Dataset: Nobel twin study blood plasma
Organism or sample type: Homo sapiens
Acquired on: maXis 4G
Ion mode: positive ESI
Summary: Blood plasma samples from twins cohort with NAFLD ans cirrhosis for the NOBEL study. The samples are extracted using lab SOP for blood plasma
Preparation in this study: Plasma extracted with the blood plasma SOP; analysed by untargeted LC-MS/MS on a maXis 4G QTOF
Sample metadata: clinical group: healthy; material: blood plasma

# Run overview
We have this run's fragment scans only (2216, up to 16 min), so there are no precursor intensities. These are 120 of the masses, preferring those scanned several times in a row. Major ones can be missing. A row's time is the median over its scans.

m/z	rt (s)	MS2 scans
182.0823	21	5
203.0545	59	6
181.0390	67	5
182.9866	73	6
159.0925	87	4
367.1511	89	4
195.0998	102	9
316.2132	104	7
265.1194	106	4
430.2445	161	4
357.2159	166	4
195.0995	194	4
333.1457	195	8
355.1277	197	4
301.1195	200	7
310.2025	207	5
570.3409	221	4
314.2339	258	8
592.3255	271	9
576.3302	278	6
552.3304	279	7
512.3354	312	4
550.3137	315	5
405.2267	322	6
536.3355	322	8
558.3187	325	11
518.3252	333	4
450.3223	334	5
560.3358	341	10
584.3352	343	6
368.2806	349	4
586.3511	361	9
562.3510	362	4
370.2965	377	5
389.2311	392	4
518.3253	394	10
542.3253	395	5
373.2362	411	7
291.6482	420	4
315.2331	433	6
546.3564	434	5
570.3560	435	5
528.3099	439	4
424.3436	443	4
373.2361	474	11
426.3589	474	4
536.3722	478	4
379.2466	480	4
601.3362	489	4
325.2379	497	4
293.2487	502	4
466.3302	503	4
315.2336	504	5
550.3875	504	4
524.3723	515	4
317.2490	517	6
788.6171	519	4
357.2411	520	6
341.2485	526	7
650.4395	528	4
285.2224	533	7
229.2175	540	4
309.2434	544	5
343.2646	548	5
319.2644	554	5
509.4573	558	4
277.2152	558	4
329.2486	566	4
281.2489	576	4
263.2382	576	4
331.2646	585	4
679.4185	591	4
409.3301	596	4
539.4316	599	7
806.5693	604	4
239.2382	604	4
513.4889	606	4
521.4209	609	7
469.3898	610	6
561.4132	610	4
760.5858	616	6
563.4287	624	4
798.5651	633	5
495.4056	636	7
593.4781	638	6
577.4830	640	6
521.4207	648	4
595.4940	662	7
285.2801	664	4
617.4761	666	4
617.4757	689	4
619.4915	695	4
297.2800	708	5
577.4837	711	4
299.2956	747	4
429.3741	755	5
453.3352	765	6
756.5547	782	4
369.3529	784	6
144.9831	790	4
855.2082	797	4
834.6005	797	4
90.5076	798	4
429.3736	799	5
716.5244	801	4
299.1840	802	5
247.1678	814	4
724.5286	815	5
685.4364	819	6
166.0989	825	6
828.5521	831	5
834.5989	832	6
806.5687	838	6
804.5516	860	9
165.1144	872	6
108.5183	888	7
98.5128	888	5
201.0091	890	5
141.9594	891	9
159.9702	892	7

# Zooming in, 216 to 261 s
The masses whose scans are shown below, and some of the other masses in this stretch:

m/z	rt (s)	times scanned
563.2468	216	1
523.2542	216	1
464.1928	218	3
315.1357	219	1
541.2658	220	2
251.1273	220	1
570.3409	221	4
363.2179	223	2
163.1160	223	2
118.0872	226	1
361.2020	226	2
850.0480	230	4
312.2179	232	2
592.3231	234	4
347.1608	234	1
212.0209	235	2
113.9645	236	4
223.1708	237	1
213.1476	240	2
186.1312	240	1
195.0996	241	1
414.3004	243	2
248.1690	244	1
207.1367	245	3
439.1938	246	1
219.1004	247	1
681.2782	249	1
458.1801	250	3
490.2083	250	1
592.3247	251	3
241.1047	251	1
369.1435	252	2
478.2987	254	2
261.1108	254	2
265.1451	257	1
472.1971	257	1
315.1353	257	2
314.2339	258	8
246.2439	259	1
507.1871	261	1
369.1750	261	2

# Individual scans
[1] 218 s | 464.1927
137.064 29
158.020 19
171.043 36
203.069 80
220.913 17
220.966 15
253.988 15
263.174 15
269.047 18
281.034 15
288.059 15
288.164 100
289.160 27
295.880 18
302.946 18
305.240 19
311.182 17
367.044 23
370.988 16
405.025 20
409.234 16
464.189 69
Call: Ion formula probably C23H30NO9+.

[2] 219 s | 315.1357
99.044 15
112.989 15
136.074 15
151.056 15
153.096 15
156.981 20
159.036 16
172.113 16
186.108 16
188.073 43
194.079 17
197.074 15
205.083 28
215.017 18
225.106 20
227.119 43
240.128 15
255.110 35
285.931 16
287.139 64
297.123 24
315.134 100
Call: Ion formula probably C17H19N2O4+.

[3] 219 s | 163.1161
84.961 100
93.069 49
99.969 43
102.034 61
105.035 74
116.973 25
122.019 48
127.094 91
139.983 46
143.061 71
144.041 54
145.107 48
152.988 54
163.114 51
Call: Losses from the precursor: H2O to 145.107, 2 H2O to 127.094. No formula scored well. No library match.

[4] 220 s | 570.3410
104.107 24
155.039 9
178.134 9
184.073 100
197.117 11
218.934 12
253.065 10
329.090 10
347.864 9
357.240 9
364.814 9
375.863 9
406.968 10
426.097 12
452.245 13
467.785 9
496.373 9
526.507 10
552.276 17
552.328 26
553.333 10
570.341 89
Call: Losses from the precursor: H2O to 552.328. By mass alone: 104.107 C5H14NO+. Possible markers: 104.107 (choline). No formula scored well. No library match.

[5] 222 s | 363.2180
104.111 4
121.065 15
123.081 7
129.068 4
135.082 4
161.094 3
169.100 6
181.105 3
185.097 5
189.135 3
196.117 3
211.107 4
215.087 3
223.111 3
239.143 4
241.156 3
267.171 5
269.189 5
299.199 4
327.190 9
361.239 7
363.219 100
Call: C21H31O5+; most likely C21H30O5 as [M+H]+. No structure assigned.

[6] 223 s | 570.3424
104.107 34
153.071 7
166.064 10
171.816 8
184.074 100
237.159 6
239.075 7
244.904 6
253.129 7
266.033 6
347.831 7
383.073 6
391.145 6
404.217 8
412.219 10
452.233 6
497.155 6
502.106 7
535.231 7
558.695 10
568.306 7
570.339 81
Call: By mass alone: 104.107 C5H14NO+. Possible markers: 104.107 (choline). Ranked ion formulas (unconfirmed): C26H53NO10P+, score 0.09. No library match.

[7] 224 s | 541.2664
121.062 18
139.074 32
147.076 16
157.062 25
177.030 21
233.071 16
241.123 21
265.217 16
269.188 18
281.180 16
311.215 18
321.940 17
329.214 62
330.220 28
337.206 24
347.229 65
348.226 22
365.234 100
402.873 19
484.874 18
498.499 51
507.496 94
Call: Ion formula probably C27H41O11+. A better scan would help confirm this. Some main peaks are unassigned, so the spectrum may be mixed.

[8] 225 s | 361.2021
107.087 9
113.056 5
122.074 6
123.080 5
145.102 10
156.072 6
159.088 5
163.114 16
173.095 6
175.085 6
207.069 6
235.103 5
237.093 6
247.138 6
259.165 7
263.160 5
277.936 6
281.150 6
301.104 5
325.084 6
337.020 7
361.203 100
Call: Composition C21H29O5+; not identified further. A better scan would help confirm this.

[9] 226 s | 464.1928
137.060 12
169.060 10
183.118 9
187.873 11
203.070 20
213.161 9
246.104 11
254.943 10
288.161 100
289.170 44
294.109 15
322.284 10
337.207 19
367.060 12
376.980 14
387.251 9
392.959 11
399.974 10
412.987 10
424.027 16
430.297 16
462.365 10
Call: Ion formula probably C23H30NO9+.
Structure candidates for C23H29NO9 [M+H]+, most likely first:
  CN1CCC23c4c5ccc(O)c4OC2C(OC2OC(C(=O)O)C(O)C(O)C2O)CCC3C1C5 0.10
  CN1CCC23c4c5ccc(O)c4OC2C(COC2OC(C(=O)O)C(O)C(O)C2O)CC3C1C5 0.03
  other 0.87
Peak formulas, by exact mass:
  288.161 C17H22NO3+
  203.070 C12H11O3+
  183.118 C14H15+
  137.060 C8H9O2+

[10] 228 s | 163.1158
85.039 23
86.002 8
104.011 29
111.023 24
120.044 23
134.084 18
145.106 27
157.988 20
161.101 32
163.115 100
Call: Ion formula probably C8H19OS+.

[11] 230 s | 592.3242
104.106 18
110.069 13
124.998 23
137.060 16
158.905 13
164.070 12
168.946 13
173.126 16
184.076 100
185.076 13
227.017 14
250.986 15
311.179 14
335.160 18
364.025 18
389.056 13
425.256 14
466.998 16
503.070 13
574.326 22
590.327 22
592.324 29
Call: Ion formula probably C28H51NO10P+.

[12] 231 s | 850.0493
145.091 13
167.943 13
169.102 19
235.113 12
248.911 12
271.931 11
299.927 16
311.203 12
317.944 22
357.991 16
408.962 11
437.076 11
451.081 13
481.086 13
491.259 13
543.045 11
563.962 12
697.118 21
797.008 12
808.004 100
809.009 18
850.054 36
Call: Losses from the precursor: C3H6 to 808.004. By mass alone: 169.102 C13H13+. No formula scored well. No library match.

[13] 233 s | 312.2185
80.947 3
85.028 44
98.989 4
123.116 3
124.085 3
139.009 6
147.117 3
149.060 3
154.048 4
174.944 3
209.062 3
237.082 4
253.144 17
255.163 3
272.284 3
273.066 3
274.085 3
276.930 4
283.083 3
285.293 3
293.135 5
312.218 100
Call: Ion formula probably C17H30NO4+. Class: Fatty Acyls.
Peak formulas, by exact mass:
  312.218 C17H30NO4+ (precursor)
  253.144 C14H21O4+
  149.060 C9H9O2+
  147.117 C11H15+
  85.028 C4H5O2+

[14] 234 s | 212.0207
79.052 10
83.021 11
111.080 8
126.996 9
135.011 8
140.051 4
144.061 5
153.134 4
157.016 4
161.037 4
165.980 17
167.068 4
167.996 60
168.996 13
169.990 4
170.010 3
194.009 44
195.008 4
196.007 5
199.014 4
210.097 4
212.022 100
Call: Ion formula probably C9H10NOS2+.

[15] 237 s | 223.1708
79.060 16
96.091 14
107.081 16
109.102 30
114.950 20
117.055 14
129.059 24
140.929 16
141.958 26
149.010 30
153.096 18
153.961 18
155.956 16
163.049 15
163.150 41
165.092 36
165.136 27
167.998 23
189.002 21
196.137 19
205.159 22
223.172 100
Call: Losses from the precursor: C2H4O2 to 163.150. By mass alone: 163.150 C12H19+, 109.102 C8H13+. No formula scored well. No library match.

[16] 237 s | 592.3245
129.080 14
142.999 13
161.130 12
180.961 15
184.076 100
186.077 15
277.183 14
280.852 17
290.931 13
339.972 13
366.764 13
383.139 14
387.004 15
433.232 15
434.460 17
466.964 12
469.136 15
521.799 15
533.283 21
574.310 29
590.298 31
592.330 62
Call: Ion formula probably C28H51NO10P+.

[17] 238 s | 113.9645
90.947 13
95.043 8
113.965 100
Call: Reads as iron adduct ion (FeC2H4NO+). A better scan would help confirm this.

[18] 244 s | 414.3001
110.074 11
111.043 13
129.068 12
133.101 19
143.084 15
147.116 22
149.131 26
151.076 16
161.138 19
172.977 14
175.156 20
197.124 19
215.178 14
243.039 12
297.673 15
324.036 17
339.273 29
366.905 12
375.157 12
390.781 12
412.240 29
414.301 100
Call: Composition C26H40NO3+; not identified further. A better scan would help confirm this.

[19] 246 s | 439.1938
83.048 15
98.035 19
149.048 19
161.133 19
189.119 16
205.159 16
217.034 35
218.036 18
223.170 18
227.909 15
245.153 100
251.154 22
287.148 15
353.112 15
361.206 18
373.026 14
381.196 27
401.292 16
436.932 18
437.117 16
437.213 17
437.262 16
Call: Ion formula probably C20H32NaO9+. A better scan would help confirm this. Some main peaks are unassigned, so the spectrum may be mixed.

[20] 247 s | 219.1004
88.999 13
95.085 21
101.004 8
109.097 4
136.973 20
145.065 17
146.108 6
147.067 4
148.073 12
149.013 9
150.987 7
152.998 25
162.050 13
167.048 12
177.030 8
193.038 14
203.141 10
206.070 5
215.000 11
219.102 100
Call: Ion formula probably C13H15O3+. A better scan would help confirm this.

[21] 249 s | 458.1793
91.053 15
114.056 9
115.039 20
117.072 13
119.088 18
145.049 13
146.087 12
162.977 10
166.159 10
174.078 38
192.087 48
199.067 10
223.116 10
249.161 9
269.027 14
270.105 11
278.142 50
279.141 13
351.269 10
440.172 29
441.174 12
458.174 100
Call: By mass alone: 115.039 C5H7O3+, 114.056 C5H8NO2+. No formula scored well. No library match.

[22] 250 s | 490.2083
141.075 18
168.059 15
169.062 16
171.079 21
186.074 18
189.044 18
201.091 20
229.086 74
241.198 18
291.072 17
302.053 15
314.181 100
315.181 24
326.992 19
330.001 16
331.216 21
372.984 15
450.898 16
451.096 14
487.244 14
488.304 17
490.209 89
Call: Ion formula probably C25H32NO9+. A better scan would help confirm this.

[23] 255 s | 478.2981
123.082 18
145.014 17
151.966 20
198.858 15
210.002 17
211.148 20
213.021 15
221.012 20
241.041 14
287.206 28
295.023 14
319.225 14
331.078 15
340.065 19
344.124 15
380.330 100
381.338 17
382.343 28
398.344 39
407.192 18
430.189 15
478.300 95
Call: Losses from the precursor: SO3 to 398.344. By mass alone: 123.082 C8H11O+. No formula scored well. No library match.

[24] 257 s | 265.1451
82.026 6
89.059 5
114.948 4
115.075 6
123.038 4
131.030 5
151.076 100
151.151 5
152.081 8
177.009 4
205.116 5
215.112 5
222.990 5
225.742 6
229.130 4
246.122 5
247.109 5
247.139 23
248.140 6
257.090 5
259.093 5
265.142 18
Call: [M+H]+ of C15H20O4; a weak lead is Gamma-CEHC, Cc1c(O)cc2c(c1C)OC(C)(CCC(=O)O)CC2 or something close to it.
Peak formulas, by exact mass:
  265.142 C15H21O4+ (precursor)
  151.076 C9H11O2+
  115.075 C6H11O2+

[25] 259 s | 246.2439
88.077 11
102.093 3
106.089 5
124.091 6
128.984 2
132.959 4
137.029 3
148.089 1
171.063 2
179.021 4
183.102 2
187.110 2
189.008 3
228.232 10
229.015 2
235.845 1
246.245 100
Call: Composition C14H32NO2+; not identified further.

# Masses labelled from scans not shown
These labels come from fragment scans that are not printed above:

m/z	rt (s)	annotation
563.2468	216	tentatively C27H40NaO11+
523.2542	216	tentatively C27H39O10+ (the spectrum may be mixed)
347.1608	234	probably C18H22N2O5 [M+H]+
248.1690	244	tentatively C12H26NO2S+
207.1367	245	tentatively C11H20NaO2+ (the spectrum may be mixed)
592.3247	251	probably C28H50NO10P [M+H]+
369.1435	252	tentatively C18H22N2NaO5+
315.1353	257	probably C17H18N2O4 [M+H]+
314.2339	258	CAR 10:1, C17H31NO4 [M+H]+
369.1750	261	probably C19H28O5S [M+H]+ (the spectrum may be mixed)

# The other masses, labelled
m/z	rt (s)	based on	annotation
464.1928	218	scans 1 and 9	tentatively C23H30NO9+
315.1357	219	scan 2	tentatively C17H19N2O4+
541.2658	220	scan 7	tentatively C27H41O11+ (the spectrum may be mixed)
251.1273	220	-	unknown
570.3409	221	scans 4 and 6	unknown
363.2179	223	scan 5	probably C21H30O5 [M+H]+
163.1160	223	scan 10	tentatively C8H19OS+
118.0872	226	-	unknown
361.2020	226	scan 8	probably C21H29O5+
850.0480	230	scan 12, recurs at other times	unknown (perhaps background, or a peak's tail)
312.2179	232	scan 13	tentatively C17H30NO4+
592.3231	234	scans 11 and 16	tentatively C28H51NO10P+
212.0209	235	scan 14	tentatively C9H10NOS2+
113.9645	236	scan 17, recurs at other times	probably an iron adduct ion (perhaps background, or a peak's tail)
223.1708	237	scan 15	unknown
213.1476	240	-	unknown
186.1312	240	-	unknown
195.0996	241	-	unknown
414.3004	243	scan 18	probably C26H40NO3+
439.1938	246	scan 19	tentatively C20H32NaO9+ (the spectrum may be mixed)
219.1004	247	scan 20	tentatively C13H15O3+
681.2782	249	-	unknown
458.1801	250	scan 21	unknown
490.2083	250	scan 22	tentatively C25H32NO9+
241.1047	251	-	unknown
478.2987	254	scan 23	unknown
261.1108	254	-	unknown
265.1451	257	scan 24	tentatively Gamma-CEHC or an isomer, C15H20O4 [M+H]+
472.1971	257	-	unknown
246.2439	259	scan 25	probably C14H32NO2+
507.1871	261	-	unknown